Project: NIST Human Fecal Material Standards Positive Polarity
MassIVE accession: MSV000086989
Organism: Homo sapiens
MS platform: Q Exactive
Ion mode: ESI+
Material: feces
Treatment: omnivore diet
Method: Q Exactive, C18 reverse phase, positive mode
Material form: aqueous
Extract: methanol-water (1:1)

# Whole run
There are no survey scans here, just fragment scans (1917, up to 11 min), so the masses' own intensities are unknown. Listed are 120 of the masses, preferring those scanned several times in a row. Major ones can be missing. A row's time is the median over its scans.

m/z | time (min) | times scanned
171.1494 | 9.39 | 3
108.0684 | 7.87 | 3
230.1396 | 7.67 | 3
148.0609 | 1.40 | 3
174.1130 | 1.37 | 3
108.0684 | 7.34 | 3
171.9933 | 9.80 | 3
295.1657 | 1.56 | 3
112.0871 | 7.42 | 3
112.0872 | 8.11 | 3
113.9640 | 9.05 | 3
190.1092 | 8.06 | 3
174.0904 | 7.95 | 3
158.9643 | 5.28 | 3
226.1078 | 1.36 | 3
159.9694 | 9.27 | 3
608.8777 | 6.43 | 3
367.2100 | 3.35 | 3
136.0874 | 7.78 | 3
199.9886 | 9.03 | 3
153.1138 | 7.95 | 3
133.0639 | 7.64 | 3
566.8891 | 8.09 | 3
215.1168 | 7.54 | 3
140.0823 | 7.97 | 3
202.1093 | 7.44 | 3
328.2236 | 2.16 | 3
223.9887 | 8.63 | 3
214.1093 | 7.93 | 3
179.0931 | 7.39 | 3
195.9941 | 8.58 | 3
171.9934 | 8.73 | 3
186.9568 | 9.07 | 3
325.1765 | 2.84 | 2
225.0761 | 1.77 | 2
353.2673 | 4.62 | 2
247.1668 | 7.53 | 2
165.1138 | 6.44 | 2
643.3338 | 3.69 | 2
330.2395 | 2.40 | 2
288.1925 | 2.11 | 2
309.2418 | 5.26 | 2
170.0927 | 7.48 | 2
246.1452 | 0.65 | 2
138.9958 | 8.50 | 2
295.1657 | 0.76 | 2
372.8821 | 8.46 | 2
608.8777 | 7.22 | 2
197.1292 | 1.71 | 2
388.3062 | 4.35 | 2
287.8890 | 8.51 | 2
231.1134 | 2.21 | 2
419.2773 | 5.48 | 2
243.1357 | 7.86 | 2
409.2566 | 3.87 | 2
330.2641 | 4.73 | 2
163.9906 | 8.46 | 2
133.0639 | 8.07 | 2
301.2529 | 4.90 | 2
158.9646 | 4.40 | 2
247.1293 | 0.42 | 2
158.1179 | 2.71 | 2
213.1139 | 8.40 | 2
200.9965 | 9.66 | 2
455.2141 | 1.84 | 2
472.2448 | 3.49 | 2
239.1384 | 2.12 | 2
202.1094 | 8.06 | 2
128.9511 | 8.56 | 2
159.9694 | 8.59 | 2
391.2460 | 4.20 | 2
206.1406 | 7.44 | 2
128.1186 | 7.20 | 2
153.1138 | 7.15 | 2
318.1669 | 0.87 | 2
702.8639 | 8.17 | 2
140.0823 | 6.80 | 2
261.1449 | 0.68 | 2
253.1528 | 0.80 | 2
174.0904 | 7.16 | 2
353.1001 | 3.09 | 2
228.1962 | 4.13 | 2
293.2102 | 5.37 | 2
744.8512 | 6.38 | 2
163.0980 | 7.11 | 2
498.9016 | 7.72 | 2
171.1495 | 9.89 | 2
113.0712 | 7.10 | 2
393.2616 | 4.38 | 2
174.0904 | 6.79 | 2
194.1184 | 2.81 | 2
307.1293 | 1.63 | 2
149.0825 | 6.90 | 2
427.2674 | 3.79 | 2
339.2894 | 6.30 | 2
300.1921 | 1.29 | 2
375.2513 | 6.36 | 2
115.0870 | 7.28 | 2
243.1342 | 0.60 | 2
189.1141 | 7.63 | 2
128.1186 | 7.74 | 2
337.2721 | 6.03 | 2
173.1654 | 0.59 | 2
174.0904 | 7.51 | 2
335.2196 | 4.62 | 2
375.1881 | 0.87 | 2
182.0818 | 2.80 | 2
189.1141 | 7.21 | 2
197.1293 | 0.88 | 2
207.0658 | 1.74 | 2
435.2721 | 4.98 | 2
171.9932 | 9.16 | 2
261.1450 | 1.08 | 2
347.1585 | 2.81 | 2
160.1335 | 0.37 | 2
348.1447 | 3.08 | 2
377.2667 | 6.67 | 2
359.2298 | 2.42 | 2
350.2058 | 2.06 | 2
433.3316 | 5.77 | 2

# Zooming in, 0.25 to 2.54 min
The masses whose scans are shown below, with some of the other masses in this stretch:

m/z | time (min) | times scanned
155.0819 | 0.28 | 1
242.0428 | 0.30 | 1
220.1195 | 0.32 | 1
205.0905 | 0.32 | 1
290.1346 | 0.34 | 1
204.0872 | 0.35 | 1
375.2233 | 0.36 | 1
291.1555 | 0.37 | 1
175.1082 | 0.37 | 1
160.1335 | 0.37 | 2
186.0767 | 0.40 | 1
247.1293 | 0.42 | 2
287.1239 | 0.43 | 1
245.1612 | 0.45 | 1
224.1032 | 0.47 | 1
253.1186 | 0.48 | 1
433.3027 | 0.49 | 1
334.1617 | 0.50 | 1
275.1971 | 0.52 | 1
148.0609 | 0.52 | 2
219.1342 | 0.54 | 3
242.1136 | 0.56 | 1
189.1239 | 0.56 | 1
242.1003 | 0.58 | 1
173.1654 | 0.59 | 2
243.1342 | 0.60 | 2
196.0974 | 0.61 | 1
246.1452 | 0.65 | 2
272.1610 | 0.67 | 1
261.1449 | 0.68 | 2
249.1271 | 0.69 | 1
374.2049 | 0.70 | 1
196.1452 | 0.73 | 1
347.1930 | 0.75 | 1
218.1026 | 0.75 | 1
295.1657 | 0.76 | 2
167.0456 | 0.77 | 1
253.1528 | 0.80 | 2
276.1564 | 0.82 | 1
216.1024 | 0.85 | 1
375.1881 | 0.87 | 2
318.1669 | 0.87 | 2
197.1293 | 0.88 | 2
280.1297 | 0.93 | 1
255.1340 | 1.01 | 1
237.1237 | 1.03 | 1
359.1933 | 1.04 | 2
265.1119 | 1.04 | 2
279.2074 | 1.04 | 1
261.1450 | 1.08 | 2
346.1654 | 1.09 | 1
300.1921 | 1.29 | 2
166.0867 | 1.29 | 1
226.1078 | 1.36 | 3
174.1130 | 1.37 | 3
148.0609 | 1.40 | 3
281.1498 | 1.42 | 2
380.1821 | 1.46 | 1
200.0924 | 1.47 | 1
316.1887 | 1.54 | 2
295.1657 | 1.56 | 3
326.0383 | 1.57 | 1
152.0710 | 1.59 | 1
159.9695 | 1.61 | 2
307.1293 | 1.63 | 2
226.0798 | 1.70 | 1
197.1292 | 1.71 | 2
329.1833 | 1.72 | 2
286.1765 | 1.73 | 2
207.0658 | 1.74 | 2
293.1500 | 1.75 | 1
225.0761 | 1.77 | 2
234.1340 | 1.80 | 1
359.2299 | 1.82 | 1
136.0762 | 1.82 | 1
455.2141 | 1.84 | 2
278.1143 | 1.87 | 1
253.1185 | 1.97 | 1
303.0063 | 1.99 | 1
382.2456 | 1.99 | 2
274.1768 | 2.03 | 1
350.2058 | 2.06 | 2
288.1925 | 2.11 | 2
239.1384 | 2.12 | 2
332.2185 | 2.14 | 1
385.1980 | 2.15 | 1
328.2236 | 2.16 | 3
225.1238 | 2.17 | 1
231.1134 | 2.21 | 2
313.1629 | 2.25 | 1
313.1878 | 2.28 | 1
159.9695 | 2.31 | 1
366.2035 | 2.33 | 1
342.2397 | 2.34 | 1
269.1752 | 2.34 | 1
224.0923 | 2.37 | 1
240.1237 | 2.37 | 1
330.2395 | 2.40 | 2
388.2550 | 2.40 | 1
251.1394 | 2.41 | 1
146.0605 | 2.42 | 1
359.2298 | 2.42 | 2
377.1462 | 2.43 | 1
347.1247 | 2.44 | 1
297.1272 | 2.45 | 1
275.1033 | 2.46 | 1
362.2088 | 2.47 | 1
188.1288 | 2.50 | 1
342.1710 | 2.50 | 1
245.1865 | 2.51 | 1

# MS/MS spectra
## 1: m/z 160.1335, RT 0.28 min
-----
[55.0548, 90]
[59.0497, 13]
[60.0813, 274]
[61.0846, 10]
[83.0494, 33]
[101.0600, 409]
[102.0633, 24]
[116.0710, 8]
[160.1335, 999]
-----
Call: Composition C8H18NO2+; not identified further.
Peak assignments:
- m/z 55.0548 C4H7+
- m/z 60.0813 C3H10N+
- m/z 83.0494 C5H7O+
- m/z 101.0600 C5H9O2+ (loss of C3H9N)
- m/z 160.1335 precursor

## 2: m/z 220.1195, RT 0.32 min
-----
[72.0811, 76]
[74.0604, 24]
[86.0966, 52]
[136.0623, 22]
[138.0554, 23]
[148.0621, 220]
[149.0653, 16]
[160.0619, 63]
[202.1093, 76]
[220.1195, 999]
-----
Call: Composition C10H14N5O+; not identified further.
Peak assignments:
- m/z 72.0811 C4H10N+
- m/z 74.0604 C3H8NO+
- m/z 136.0623 C5H6N5+ (loss of C5H8O)
- m/z 148.0621 C6H6N5+ (loss of C4H8O)
- m/z 160.0619 C7H6N5+ (loss of C3H8O)
- m/z 202.1093 C10H12N5+ (loss of H2O)
- m/z 220.1195 precursor

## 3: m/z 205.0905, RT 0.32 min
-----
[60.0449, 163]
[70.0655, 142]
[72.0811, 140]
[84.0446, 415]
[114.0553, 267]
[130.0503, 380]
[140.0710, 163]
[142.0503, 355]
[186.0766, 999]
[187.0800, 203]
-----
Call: C8H14NO5+; most likely C8H13NO5 as [M+H]+. No structure assigned. What was isolated is the M+1 isotope of that ion.

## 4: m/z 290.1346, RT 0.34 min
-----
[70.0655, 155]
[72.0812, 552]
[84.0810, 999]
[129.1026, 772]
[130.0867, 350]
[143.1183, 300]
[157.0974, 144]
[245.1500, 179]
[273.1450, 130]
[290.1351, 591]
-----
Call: Ion formula probably C11H20N3O6+.
Peak assignments:
- m/z 70.0655 C4H8N+
- m/z 72.0812 C4H10N+
- m/z 84.0810 C5H10N+
- m/z 129.1026 C6H13N2O+
- m/z 130.0867 C6H12NO2+
- m/z 143.1183 C7H15N2O+
- m/z 157.0974 C7H13N2O2+
- m/z 290.1351 precursor

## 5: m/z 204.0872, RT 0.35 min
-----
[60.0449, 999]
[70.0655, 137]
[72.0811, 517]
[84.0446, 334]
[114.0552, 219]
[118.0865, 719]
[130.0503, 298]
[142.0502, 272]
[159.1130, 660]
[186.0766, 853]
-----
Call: Composition C8H14NO5+; not identified further.
Peak assignments:
- m/z 60.0449 C2H6NO+
- m/z 70.0655 C4H8N+
- m/z 72.0811 C4H10N+
- m/z 84.0446 C4H6NO+
- m/z 114.0552 C5H8NO2+ (loss of C3H6O3)
- m/z 118.0865 C5H12NO2+ (loss of C3H2O3)
- m/z 130.0503 C5H8NO3+ (loss of C3H6O2)
- m/z 142.0502 C6H8NO3+ (loss of C2H6O2)
- m/z 186.0766 C8H12NO4+ (loss of H2O)

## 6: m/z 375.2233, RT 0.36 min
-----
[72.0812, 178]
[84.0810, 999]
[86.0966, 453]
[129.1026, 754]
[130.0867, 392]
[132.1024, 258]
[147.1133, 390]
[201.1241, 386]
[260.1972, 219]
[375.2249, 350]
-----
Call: C16H31N4O6+; most likely C16H30N4O6 as [M+H]+. No structure assigned.
Possible structures for C16H30N4O6 [M+H]+ (probability):
- aspartylleucyllysine, CC(C)CC(NC(=O)C(N)CC(=O)O)C(=O)NC(CCCCN)C(=O)O (27%)
- aspartylisoleucyllysine, CCC(C)C(NC(=O)C(N)CC(=O)O)C(=O)NC(CCCCN)C(=O)O (6%)
- leucylaspartyllysine, CC(C)CC(N)C(=O)NC(CC(=O)O)C(=O)NC(CCCCN)C(=O)O (4%)
- not listed (63%)
Peak assignments:
- m/z 72.0812 C4H10N+
- m/z 84.0810 C5H10N+
- m/z 86.0966 C5H12N+
- m/z 129.1026 C6H13N2O+
- m/z 130.0867 C6H12NO2+
- m/z 132.1024 C6H14NO2+
- m/z 147.1133 C6H15N2O2+
- m/z 201.1241 C9H17N2O3+
- m/z 260.1972 C12H26N3O3+
- m/z 375.2249 precursor

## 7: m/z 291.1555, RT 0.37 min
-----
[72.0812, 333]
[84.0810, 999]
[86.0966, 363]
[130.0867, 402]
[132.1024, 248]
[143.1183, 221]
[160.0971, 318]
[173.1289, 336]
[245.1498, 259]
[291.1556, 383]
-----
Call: C12H23N2O6+; most likely C12H22N2O6 as [M+H]+. No structure assigned.
Peak assignments:
- m/z 72.0812 C4H10N+
- m/z 84.0810 C5H10N+
- m/z 86.0966 C5H12N+
- m/z 130.0867 C6H12NO2+
- m/z 132.1024 C6H14NO2+
- m/z 143.1183 C7H15N2O+
- m/z 160.0971 C7H14NO3+
- m/z 173.1289 C8H17N2O2+
- m/z 245.1498 C11H21N2O4+ (loss of CH2O2)
- m/z 291.1556 precursor

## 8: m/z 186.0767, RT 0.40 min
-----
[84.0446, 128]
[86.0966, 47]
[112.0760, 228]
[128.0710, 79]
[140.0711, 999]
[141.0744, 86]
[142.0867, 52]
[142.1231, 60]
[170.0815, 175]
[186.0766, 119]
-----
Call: Composition C8H12NO4+; not identified further.
Peak assignments:
- m/z 84.0446 C4H6NO+
- m/z 86.0966 C5H12N+ (loss of C3O4)
- m/z 112.0760 C6H10NO+ (loss of C2H2O3)
- m/z 128.0710 C6H10NO2+ (loss of C2H2O2)
- m/z 140.0711 C7H10NO2+ (loss of CH2O2)
- m/z 142.0867 C7H12NO2+ (loss of CO2)
- m/z 186.0766 precursor

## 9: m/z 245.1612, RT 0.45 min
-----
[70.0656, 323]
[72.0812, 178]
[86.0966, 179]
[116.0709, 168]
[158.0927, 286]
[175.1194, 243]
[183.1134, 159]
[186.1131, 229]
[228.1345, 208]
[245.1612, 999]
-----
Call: [M+H]+ of C10H20N4O3. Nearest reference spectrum C4:0 N-Acyl Arginine, CCCC(=O)NC(CCCN=C(N)N)C(=O)O; the fit is partial, so an isomer is as likely.
Peak assignments:
- m/z 70.0656 C4H8N+
- m/z 72.0812 C4H10N+
- m/z 116.0709 C5H10NO2+
- m/z 158.0927 C6H12N3O2+ (loss of C4H9NO)
- m/z 175.1194 C6H15N4O2+ (loss of C4H6O)
- m/z 186.1131 C9H16NO3+ (loss of CH5N3)
- m/z 228.1345 C10H18N3O3+ (loss of NH3)
- m/z 245.1612 precursor

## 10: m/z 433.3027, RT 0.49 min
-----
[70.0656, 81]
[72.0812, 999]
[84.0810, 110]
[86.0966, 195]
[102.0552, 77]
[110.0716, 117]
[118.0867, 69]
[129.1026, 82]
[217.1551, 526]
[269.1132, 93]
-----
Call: Composition C20H41N4O6+; not identified further.
Peak assignments:
- m/z 70.0656 C4H8N+
- m/z 72.0812 C4H10N+
- m/z 84.0810 C5H10N+
- m/z 86.0966 C5H12N+
- m/z 102.0552 C4H8NO2+
- m/z 110.0716 C5H8N3+
- m/z 118.0867 C5H12NO2+
- m/z 129.1026 C6H13N2O+
- m/z 217.1551 C10H21N2O3+

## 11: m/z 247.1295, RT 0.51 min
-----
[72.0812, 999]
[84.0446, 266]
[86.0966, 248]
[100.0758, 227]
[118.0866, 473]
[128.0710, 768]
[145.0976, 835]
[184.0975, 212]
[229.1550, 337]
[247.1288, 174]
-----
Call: C10H19N2O5+; most likely C10H18N2O5 as [M+H]+. No structure assigned. Class: Carboxylic acids and derivatives.
Possible structures for C10H18N2O5 [M+H]+ (probability):
- gamma-glutamylvaline, CC(C)C(NC(=O)CCC(N)C(=O)O)C(=O)O (11%)
- not listed (89%)
Peak assignments:
- m/z 72.0812 C4H10N+
- m/z 84.0446 C4H6NO+
- m/z 86.0966 C5H12N+
- m/z 100.0758 C5H10NO+
- m/z 118.0866 C5H12NO2+
- m/z 128.0710 C6H10NO2+
- m/z 145.0976 C6H13N2O2+
- m/z 184.0975 C9H14NO3+ (loss of CH5NO2)
- m/z 247.1288 precursor

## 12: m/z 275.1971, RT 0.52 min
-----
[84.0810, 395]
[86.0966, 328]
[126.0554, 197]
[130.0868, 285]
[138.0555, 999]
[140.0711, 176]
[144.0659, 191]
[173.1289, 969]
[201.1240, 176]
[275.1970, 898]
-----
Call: C13H27N2O4+; most likely C13H26N2O4 as [M+H]+. No structure assigned.
Peak assignments:
- m/z 84.0810 C5H10N+
- m/z 86.0966 C5H12N+
- m/z 126.0554 C6H8NO2+
- m/z 130.0868 C6H12NO2+
- m/z 138.0555 C7H8NO2+
- m/z 140.0711 C7H10NO2+
- m/z 144.0659 C6H10NO3+
- m/z 173.1289 C8H17N2O2+
- m/z 201.1240 C9H17N2O3+ (loss of C4H10O)
- m/z 275.1970 precursor

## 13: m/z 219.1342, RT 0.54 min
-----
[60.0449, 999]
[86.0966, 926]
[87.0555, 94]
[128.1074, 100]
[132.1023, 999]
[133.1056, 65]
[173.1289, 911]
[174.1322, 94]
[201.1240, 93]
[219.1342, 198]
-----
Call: Serylleucine, C9H18N2O4, [M+H]+, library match (level 2). SMILES CC(C)CC(NC(=O)C(N)CO)C(=O)O Alternative with the same formula: Ser-Ile (CCC(C)C(NC(=O)C(N)CO)C(=O)O).
Peak assignments:
- m/z 60.0449 C2H6NO+
- m/z 86.0966 C5H12N+
- m/z 87.0555 C3H7N2O+
- m/z 128.1074 C7H14NO+ (loss of C2H5NO3)
- m/z 132.1023 C6H14NO2+ (loss of C3H5NO2)
- m/z 173.1289 C8H17N2O2+ (loss of CH2O2)
- m/z 201.1240 C9H17N2O3+ (loss of H2O)
- m/z 219.1342 precursor

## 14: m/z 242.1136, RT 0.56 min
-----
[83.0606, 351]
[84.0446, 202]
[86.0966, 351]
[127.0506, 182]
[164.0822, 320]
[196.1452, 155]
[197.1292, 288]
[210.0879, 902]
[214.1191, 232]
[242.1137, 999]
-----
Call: Ion formula probably C10H16N3O4+.
Possible structures for C10H15N3O4 [M+H]+ (probability):
- COCCC(=O)NC(Cc1cnc[nH]1)C(=O)O (49%)
- not listed (51%)
Peak assignments:
- m/z 83.0606 C4H7N2+
- m/z 84.0446 C4H6NO+
- m/z 86.0966 C5H12N+
- m/z 127.0506 C5H7N2O2+
- m/z 164.0822 C8H10N3O+ (loss of C2H6O3)
- m/z 210.0879 C9H12N3O3+ (loss of CH4O)
- m/z 214.1191 C9H16N3O3+ (loss of CO)
- m/z 242.1137 precursor

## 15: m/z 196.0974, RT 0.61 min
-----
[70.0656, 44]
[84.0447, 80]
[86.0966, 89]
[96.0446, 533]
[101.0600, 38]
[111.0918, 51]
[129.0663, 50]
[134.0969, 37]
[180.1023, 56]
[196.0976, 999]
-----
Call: Composition C10H14NO3+; not identified further.
Peak assignments:
- m/z 70.0656 C4H8N+
- m/z 84.0447 C4H6NO+
- m/z 96.0446 C5H6NO+
- m/z 101.0600 C5H9O2+ (loss of C5H5NO)
- m/z 134.0969 C9H12N+ (loss of CH2O3)
- m/z 196.0976 precursor

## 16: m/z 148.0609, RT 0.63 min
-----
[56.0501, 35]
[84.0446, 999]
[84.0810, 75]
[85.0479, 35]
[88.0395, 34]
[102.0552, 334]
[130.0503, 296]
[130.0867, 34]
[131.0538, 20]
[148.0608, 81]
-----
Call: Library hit: glutamic acid; C5H9NO4; [M+H]+; NC(CCC(=O)O)C(=O)O.
Peak assignments:
- m/z 56.0501 C3H6N+ (loss of C2H4O4)
- m/z 84.0446 C4H6NO+ (loss of CH2O2 + H2O)
- m/z 102.0552 C4H8NO2+ (loss of CH2O2)
- m/z 130.0503 C5H8NO3+ (loss of H2O)
- m/z 148.0608 precursor

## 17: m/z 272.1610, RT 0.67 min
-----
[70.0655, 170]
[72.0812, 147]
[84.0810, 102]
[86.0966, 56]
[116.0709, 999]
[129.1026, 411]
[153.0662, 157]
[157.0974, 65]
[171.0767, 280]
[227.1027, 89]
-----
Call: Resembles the [M+H]+ spectrum of Valylproline (CC(C)C(N)C(=O)N1CCCC1C(=O)O, m/z 215.1390); the precursor differs by +C2H3NO. Ion C12H22N3O4+, neutral C12H21N3O4. The scaffold is a hypothesis.
Peak assignments:
- m/z 70.0655 C4H8N+
- m/z 72.0812 C4H10N+
- m/z 84.0810 C5H10N+
- m/z 86.0966 C5H12N+
- m/z 116.0709 C5H10NO2+
- m/z 129.1026 C6H13N2O+
- m/z 227.1027 C10H15N2O4+ (loss of C2H7N)

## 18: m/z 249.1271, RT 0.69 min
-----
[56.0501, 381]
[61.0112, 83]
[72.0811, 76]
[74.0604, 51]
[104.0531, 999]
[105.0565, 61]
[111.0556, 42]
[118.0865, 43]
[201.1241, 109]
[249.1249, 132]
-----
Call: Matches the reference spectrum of met-val. Formula C10H20N2O3S, ion [M+H]+, structure CSCCC(N)C(=O)NC(C(=O)O)C(C)C.
Peak assignments:
- m/z 56.0501 C3H6N+
- m/z 61.0112 C2H5S+
- m/z 72.0811 C4H10N+ valine immonium
- m/z 74.0604 C3H8NO+
- m/z 104.0531 C4H10NS+ (*C(N)CCSC)
- m/z 118.0865 C5H12NO2+ (*NC(C(=O)O)C(C)C)
- m/z 201.1241 C9H17N2O3+ (loss of CH4S)
- m/z 249.1249 precursor

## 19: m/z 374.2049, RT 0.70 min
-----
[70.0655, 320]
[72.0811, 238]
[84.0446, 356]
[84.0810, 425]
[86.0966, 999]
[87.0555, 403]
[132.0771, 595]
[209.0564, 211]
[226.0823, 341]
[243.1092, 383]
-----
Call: C15H28N5O6+; most likely C15H27N5O6 as [M+H]+. No structure assigned.
Possible structures for C15H27N5O6 [M+H]+ (probability):
- Asn-Gln-Ile, CCC(C)C(NC(=O)C(CCC(N)=O)NC(=O)C(N)CC(N)=O)C(=O)O (9%)
- Asn-Gln-Leu, CC(C)CC(NC(=O)C(CCC(N)=O)NC(=O)C(N)CC(N)=O)C(=O)O (7%)
- not listed (84%)
Peak assignments:
- m/z 70.0655 C4H8N+
- m/z 72.0811 C4H10N+
- m/z 84.0446 C4H6NO+
- m/z 84.0810 C5H10N+
- m/z 86.0966 C5H12N+
- m/z 87.0555 C3H7N2O+
- m/z 132.0771 C4H10N3O2+
- m/z 226.0823 C9H12N3O4+
- m/z 243.1092 C9H15N4O4+

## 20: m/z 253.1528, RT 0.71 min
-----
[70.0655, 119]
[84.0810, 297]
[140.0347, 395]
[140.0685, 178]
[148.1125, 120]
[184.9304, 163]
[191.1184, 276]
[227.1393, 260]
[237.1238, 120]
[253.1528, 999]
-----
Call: C11H22N2NaO3+; most likely C11H22N2O3 as [M+Na]+. No structure assigned.

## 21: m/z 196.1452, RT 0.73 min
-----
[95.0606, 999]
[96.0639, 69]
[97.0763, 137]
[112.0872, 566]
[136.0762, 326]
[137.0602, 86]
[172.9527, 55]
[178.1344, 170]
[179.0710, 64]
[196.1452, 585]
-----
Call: C10H18N3O+; most likely C10H17N3O as [M+H]+. No structure assigned.
Peak assignments:
- m/z 95.0606 C5H7N2+
- m/z 97.0763 C5H9N2+ (loss of C5H9NO)
- m/z 112.0872 C5H10N3+ (loss of C5H8O)
- m/z 136.0762 C8H10NO+ (loss of C2H8N2)
- m/z 178.1344 C10H16N3+ (loss of H2O)
- m/z 196.1452 precursor

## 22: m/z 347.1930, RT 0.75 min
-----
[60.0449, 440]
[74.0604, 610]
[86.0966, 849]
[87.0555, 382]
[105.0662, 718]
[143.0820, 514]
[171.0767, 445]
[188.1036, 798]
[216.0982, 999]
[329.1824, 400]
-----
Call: C14H27N4O6+; most likely C14H26N4O6 as [M+H]+. No structure assigned. Class: Polypeptides.
Possible structures for C14H26N4O6 [M+H]+ (probability):
- Asn-Thr-Leu, CC(C)CC(NC(=O)C(NC(=O)C(N)CC(N)=O)C(C)O)C(=O)O (13%)
- Asn-Thr-Ile, CCC(C)C(NC(=O)C(NC(=O)C(N)CC(N)=O)C(C)O)C(=O)O (6%)
- not listed (81%)
Peak assignments:
- m/z 60.0449 C2H6NO+
- m/z 74.0604 C3H8NO+
- m/z 86.0966 C5H12N+
- m/z 87.0555 C3H7N2O+
- m/z 105.0662 C3H9N2O2+
- m/z 143.0820 C6H11N2O2+
- m/z 171.0767 C7H11N2O3+
- m/z 188.1036 C7H14N3O3+
- m/z 216.0982 C8H14N3O4+
- m/z 329.1824 C14H25N4O5+ (loss of H2O)

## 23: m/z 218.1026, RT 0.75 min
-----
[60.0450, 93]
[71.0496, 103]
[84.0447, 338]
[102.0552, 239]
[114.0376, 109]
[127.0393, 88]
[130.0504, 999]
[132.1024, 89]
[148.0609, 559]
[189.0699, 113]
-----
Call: C9H16NO5+; most likely C9H15NO5 as [M+H]+. No structure assigned. Class: Carboxylic acids and derivatives.
Possible structures for C9H15NO5 [M+H]+ (probability):
- 2-(butanoylamino)pentanedioic acid, CCCC(=O)NC(CCC(=O)O)C(=O)O (42%)
- not listed (58%)
Peak assignments:
- m/z 60.0450 C2H6NO+
- m/z 71.0496 C4H7O+
- m/z 84.0447 C4H6NO+
- m/z 102.0552 C4H8NO2+
- m/z 127.0393 C6H7O3+ (loss of C3H9NO2)
- m/z 130.0504 C5H8NO3+ (loss of C4H8O2)
- m/z 132.1024 C6H14NO2+ (loss of C3H2O3)
- m/z 148.0609 C5H10NO4+ (loss of C4H6O)

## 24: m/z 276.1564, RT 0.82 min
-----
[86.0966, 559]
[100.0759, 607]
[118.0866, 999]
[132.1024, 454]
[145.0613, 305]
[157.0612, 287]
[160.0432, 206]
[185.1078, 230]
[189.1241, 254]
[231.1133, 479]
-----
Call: C11H22N3O5+; most likely C11H21N3O5 as [M+H]+. No structure assigned.
Possible structures for C11H21N3O5 [M+H]+ (probability):
- Ser-Gly-Ile, CCC(C)C(NC(=O)CNC(=O)C(N)CO)C(=O)O (6%)
- Ser-Gly-Leu, CC(C)CC(NC(=O)CNC(=O)C(N)CO)C(=O)O (5%)
- not listed (89%)
Peak assignments:
- m/z 86.0966 C5H12N+
- m/z 100.0759 C5H10NO+
- m/z 118.0866 C5H12NO2+
- m/z 132.1024 C6H14NO2+
- m/z 145.0613 C5H9N2O3+
- m/z 157.0612 C6H9N2O3+
- m/z 189.1241 C8H17N2O3+ (loss of C3H5NO2)

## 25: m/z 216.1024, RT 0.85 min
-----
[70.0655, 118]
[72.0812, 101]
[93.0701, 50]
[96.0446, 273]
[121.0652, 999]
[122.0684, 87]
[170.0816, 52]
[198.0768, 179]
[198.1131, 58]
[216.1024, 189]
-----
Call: Composition C13H14NO2+; not identified further.
Peak assignments:
- m/z 70.0655 C4H8N+
- m/z 93.0701 C7H9+
- m/z 96.0446 C5H6NO+
- m/z 121.0652 C8H9O+ (loss of C5H5NO)
- m/z 216.1024 precursor

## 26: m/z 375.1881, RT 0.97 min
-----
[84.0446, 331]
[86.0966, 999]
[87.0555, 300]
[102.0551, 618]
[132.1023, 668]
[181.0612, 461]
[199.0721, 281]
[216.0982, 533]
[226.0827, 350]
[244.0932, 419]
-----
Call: C15H27N4O7+; most likely C15H26N4O7 as [M+H]+. No structure assigned.
Possible structures for C15H26N4O7 [M+H]+ (probability):
- Asn-Glu-Ile, CCC(C)C(NC(=O)C(CCC(=O)O)NC(=O)C(N)CC(N)=O)C(=O)O (9%)
- Asn-Glu-Leu, CC(C)CC(NC(=O)C(CCC(=O)O)NC(=O)C(N)CC(N)=O)C(=O)O (6%)
- not listed (85%)
Peak assignments:
- m/z 84.0446 C4H6NO+
- m/z 86.0966 C5H12N+
- m/z 87.0555 C3H7N2O+
- m/z 102.0551 C4H8NO2+
- m/z 132.1023 C6H14NO2+
- m/z 181.0612 C8H9N2O3+
- m/z 199.0721 C8H11N2O4+
- m/z 216.0982 C8H14N3O4+
- m/z 226.0827 C9H12N3O4+
- m/z 244.0932 C9H14N3O5+

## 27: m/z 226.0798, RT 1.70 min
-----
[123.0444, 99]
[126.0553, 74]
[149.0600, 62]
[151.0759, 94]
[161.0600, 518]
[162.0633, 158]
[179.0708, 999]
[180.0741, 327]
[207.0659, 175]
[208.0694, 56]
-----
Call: C11H13O5+; most likely C11H12O5 as [M+H]+. No structure assigned. What was isolated is the M+1 isotope of that ion.

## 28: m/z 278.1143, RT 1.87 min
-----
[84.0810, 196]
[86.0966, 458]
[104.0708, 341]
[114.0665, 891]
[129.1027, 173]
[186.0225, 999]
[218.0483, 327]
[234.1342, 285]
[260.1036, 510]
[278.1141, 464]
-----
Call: Composition C13H16N3O4+; not identified further.
Peak assignments:
- m/z 84.0810 C5H10N+
- m/z 86.0966 C5H12N+
- m/z 104.0708 C4H10NO2+
- m/z 114.0665 C4H8N3O+
- m/z 260.1036 C13H14N3O3+ (loss of H2O)
- m/z 278.1141 precursor

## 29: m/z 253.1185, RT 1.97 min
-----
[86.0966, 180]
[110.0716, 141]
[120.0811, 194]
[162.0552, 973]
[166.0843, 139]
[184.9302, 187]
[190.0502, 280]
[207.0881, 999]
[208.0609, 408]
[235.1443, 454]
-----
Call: C12H17N2O4+; most likely C12H13NO4 as [M+NH4]+. No structure assigned.
Peak assignments:
- m/z 86.0966 C5H12N+
- m/z 120.0811 C8H10N+
- m/z 162.0552 C9H8NO2+ (loss of C3H9NO2)
- m/z 190.0502 C10H8NO3+
- m/z 208.0609 C10H10NO4+ (loss of C2H7N)

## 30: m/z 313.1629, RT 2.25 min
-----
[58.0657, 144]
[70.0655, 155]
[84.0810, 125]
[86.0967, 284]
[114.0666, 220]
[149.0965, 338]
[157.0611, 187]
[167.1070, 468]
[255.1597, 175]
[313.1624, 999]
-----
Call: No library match. No formula scored well. Small ions: 149.0965 C10H13O+, 114.0666 C4H8N3O+, 86.0967 C5H12N+, 84.0810 C5H10N+, 70.0655 C4H8N+, 58.0657 C3H8N+.

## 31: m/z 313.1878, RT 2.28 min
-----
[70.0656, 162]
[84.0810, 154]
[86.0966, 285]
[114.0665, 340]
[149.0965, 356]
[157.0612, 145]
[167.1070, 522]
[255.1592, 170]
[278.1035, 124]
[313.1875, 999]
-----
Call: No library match. Candidate ion formulas, none certain: C14H25N4O4+ 0.65. Top candidate: [M+H]+ of C14H24N4O4. If C14H25N4O4+: assigned product ions: 167.1070 C10H15O2+, 157.0612 C6H9N2O3+, 149.0965 C10H13O+, 114.0665 C4H8N3O+, 86.0966 C5H12N+, 84.0810 C5H10N+, 70.0656 C4H8N+.

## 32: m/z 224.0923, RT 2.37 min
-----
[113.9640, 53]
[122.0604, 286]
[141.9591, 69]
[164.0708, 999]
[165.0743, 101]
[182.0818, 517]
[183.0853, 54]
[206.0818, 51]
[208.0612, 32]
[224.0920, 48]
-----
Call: C11H14NO4+; most likely C11H13NO4 as [M+H]+. No structure assigned. Class: Phenylpropanoic acids.
Possible structures for C11H13NO4 [M+H]+ (probability):
- 3-(3-acetamido-4-hydroxyphenyl)propanoic acid, CC(=O)Nc1cc(CCC(=O)O)ccc1O (13%)
- not listed (87%)
Peak assignments:
- m/z 122.0604 C7H8NO+
- m/z 164.0708 C9H10NO2+ (loss of C2H4O2)
- m/z 182.0818 C9H12NO3+ (loss of C2H2O)
- m/z 206.0818 C11H12NO3+ (loss of H2O)
- m/z 224.0920 precursor

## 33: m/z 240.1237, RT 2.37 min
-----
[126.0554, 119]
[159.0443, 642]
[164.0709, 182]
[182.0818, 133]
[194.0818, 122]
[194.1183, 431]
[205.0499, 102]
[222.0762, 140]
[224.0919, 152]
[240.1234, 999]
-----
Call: C12H18NO4+; most likely C12H17NO4 as [M+H]+. No structure assigned.
Peak assignments:
- m/z 126.0554 C6H8NO2+
- m/z 159.0443 C10H7O2+
- m/z 164.0709 C9H10NO2+ (loss of C3H8O2)
- m/z 182.0818 C9H12NO3+ (loss of C3H6O)
- m/z 194.0818 C10H12NO3+ (loss of C2H6O)
- m/z 194.1183 C11H16NO2+ (loss of CH2O2)
- m/z 224.0919 C11H14NO4+ (loss of CH4)
- m/z 240.1234 precursor

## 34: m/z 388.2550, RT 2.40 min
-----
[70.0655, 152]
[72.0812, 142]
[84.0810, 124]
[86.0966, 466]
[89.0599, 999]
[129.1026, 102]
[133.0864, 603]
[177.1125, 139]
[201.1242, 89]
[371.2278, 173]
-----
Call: Composition C16H38NO9+; not identified further.
Peak assignments:
- m/z 89.0599 C4H9O2+
- m/z 133.0864 C6H13O3+
- m/z 177.1125 C8H17O4+
- m/z 371.2278 C16H35O9+ (loss of NH3)

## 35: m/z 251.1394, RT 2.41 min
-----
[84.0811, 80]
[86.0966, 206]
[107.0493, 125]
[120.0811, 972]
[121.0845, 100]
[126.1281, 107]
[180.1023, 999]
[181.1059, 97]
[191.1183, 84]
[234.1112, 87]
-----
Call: C13H19N2O3+; most likely C13H18N2O3 as [M+H]+. No structure assigned.
Possible structures for C13H18N2O3 [M+H]+ (probability):
- COC(=O)C(Cc1ccccc1)NC(=O)C(C)N (18%)
- not listed (82%)
Peak assignments:
- m/z 84.0811 C5H10N+
- m/z 86.0966 C5H12N+
- m/z 107.0493 C7H7O+
- m/z 120.0811 C8H10N+
- m/z 126.1281 C8H16N+
- m/z 180.1023 C10H14NO2+ (loss of C3H5NO)
- m/z 191.1183 C11H15N2O+ (loss of C2H4O2)

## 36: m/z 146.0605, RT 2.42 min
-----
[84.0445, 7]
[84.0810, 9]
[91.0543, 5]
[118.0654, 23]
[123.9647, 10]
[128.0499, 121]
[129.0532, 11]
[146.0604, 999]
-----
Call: Composition C9H8NO+; not identified further.
Peak assignments:
- m/z 91.0543 C7H7+ (loss of C2HNO)
- m/z 118.0654 C8H8N+ (loss of CO)
- m/z 128.0499 C9H6N+ (loss of H2O)
- m/z 146.0604 precursor

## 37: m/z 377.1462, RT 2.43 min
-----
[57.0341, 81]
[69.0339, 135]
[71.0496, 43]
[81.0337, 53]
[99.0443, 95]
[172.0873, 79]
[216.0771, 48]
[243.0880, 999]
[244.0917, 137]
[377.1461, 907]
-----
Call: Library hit: Riboflavin; C17H20N4O6; [M+H]+; Cc1cc2nc3c(O)nc(=O)nc-3n(CC(O)C(O)C(O)CO)c2cc1C.
Peak assignments:
- m/z 57.0341 C3H5O+
- m/z 69.0339 C4H5O+
- m/z 71.0496 C4H7O+
- m/z 81.0337 C5H5O+
- m/z 99.0443 C5H7O2+
- m/z 172.0873 C10H10N3+
- m/z 216.0771 C11H10N3O2+
- m/z 243.0880 C12H11N4O2+ (*n1c2nc(=O)nc(O)c-2nc2cc(C)c(C)cc21)
- m/z 377.1461 precursor

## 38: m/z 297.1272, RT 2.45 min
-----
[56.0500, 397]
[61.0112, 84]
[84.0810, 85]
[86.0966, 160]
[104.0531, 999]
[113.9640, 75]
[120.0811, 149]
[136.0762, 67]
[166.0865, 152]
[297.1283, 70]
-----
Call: Tentative: H-Met-Phe-OH (C14H20N2O3S, [M+H]+), CSCCC(N)C(=O)NC(Cc1ccccc1)C(=O)O, or a close isomer.
Peak assignments:
- m/z 56.0500 C3H6N+
- m/z 61.0112 C2H5S+
- m/z 84.0810 C5H10N+
- m/z 86.0966 C5H12N+
- m/z 104.0531 C4H10NS+
- m/z 120.0811 C8H10N+
- m/z 166.0865 C9H12NO2+
- m/z 297.1283 precursor

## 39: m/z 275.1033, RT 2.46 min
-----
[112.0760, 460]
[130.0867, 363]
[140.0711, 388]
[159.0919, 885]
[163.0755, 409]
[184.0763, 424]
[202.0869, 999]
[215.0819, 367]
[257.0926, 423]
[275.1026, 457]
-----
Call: Level 4: C14H14N2O4 | [M+H]+.
Peak assignments:
- m/z 112.0760 C6H10NO+
- m/z 140.0711 C7H10NO2+
- m/z 159.0919 C10H11N2+
- m/z 163.0755 C10H11O2+
- m/z 184.0763 C12H10NO+ (loss of C2H5NO3)
- m/z 202.0869 C12H12NO2+ (loss of C2H3NO2)
- m/z 215.0819 C12H11N2O2+ (loss of C2H4O2)
- m/z 257.0926 C14H13N2O3+ (loss of H2O)
- m/z 275.1026 precursor

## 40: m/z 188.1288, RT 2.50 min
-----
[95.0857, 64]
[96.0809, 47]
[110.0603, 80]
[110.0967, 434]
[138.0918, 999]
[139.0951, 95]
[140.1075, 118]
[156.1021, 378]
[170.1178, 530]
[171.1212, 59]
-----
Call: C9H18NO3+; most likely C9H17NO3 as [M+H]+. No structure assigned.
Peak assignments:
- m/z 95.0857 C7H11+ (loss of C2H7NO3)
- m/z 96.0809 C6H10N+ (loss of C3H8O3)
- m/z 110.0603 C6H8NO+
- m/z 110.0967 C7H12N+ (loss of C2H6O3)
- m/z 138.0918 C8H12NO+
- m/z 140.1075 C8H14NO+ (loss of CH4O2)
- m/z 156.1021 C8H14NO2+ (loss of CH4O)
- m/z 170.1178 C9H16NO2+ (loss of H2O)

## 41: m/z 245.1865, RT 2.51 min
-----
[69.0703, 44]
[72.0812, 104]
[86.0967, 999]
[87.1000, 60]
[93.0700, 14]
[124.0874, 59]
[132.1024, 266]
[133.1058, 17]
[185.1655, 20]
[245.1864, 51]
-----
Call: Neutral formula C12H24N2O3 ([M+H]+); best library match H-Leu-Ile-OH, SMILES CCC(C)C(NC(=O)C(N)CC(C)C)C(=O)O. Isomers are not excluded.
Peak assignments:
- m/z 69.0703 C5H9+
- m/z 72.0812 C4H10N+
- m/z 86.0967 C5H12N+
- m/z 132.1024 C6H14NO2+
- m/z 185.1655 C10H21N2O+ (loss of C2H4O2)
- m/z 245.1864 precursor

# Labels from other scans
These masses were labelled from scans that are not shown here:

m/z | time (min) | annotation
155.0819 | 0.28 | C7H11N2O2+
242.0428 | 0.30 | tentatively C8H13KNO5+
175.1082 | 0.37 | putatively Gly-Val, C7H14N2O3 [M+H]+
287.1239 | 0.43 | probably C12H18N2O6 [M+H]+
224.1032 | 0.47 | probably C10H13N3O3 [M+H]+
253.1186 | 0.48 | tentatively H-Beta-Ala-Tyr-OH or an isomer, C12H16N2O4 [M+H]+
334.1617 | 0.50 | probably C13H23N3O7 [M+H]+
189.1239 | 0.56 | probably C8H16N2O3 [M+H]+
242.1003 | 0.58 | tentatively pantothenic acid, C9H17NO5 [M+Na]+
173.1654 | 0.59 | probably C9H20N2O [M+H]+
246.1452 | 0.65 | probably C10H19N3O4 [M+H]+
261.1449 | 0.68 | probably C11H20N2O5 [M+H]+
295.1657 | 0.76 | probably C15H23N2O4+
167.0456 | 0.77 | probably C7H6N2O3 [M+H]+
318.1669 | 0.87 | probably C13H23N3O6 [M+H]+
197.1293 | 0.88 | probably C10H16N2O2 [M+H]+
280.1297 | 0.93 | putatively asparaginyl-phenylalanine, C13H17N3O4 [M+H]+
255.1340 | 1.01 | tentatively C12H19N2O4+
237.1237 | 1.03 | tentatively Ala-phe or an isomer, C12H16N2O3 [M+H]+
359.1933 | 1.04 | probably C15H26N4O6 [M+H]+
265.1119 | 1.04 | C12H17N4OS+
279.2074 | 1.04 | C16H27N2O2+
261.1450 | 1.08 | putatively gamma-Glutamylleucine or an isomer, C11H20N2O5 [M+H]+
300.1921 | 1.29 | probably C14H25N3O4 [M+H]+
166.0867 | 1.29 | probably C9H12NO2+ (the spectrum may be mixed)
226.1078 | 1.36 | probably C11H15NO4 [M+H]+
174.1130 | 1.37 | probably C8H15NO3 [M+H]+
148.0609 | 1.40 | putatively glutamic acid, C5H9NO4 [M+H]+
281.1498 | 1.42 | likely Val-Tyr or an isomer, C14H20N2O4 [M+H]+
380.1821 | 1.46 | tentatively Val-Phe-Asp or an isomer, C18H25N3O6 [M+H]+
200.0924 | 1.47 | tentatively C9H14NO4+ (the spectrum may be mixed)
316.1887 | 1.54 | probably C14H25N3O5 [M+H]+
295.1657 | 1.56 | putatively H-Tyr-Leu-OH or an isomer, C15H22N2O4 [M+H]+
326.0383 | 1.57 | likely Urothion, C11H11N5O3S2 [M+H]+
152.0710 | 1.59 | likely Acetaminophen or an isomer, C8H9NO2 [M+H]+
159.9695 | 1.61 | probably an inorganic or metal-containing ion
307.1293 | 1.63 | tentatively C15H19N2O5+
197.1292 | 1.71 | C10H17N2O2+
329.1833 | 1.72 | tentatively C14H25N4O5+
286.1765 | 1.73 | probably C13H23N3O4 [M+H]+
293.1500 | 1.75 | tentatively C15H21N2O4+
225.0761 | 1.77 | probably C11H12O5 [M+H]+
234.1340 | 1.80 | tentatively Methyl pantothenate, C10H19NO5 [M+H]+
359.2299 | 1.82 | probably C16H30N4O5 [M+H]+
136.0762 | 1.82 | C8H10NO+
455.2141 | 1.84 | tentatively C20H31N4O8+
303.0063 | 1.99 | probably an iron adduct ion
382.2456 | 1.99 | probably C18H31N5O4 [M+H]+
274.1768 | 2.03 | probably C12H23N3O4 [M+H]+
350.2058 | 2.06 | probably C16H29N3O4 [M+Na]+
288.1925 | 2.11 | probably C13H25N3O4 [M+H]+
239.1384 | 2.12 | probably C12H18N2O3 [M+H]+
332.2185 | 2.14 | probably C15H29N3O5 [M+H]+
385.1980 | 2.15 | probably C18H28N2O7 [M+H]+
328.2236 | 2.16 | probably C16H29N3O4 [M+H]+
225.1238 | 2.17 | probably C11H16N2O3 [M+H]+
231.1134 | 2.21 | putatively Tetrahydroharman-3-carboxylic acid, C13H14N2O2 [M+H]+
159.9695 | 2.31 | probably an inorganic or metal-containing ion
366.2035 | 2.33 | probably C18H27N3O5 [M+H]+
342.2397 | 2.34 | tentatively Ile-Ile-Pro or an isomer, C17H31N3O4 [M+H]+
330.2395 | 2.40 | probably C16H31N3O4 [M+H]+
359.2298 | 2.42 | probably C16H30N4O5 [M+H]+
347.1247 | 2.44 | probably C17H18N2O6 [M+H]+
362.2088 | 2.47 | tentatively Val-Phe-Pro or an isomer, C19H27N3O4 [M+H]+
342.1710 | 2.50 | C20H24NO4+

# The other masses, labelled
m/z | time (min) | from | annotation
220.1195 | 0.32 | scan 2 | C10H14N5O+
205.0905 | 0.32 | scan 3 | perhaps an isotope peak of C8H14NO5+
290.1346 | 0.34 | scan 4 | tentatively C11H20N3O6+
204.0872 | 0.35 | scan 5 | C8H14NO5+
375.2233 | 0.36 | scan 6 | probably C16H30N4O6 [M+H]+
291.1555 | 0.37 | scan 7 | probably C12H22N2O6 [M+H]+
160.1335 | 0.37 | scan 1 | C8H18NO2+
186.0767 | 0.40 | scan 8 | C8H12NO4+
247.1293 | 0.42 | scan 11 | probably C10H18N2O5 [M+H]+
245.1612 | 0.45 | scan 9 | tentatively C4:0 N-Acyl Arginine or an isomer, C10H20N4O3 [M+H]+
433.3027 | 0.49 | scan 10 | C20H41N4O6+
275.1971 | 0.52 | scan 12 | probably C13H26N2O4 [M+H]+
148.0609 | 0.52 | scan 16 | putatively glutamic acid, C5H9NO4 [M+H]+
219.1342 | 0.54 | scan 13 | putatively Serylleucine or an isomer, C9H18N2O4 [M+H]+
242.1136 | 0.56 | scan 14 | tentatively C10H16N3O4+
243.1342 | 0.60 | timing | probably [M+H-H2O]+ of the molecule that gives 261.1449 (C11H20N2O5)
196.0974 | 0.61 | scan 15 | C10H14NO3+
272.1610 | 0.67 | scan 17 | probably C12H21N3O4 [M+H]+
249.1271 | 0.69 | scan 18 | putatively met-val, C10H20N2O3S [M+H]+
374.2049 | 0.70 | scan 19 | probably C15H27N5O6 [M+H]+
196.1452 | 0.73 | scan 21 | probably C10H17N3O [M+H]+
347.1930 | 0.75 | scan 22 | probably C14H26N4O6 [M+H]+
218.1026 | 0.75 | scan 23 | probably C9H15NO5 [M+H]+
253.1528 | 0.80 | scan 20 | probably C11H22N2O3 [M+Na]+
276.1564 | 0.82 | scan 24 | probably C11H21N3O5 [M+H]+
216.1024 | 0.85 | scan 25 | C13H14NO2+
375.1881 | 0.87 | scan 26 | probably C15H26N4O7 [M+H]+
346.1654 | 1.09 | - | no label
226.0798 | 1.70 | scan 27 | perhaps an isotope peak of C11H13O5+
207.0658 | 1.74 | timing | probably [M+H-H2O]+ of the molecule that gives 225.0761 (C11H12O5)
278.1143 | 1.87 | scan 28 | C13H16N3O4+
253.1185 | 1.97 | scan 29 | probably C12H13NO4 [M+NH4]+
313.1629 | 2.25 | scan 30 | no label
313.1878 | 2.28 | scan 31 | no label
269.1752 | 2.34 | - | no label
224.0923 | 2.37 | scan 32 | probably C11H13NO4 [M+H]+
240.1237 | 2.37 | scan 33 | probably C12H17NO4 [M+H]+
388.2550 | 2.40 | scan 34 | C16H38NO9+
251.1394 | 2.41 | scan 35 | probably C13H18N2O3 [M+H]+
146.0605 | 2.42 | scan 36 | C9H8NO+
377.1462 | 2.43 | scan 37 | putatively Riboflavin, C17H20N4O6 [M+H]+
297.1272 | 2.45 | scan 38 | tentatively H-Met-Phe-OH or an isomer, C14H20N2O3S [M+H]+
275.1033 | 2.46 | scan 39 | probably C14H14N2O4 [M+H]+
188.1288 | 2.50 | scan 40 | probably C9H17NO3 [M+H]+
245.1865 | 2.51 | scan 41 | putatively H-Leu-Ile-OH or an isomer, C12H24N2O3 [M+H]+

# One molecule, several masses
- At 0.68 min, 2 masses probably come from one molecule, C11H20N2O5: 261.1449 [M+H]+ and 243.1342 [M+H-H2O]+.
- At 1.77 min, 2 masses probably come from one molecule, C11H12O5: 225.0761 [M+H]+ and 207.0658 [M+H-H2O]+.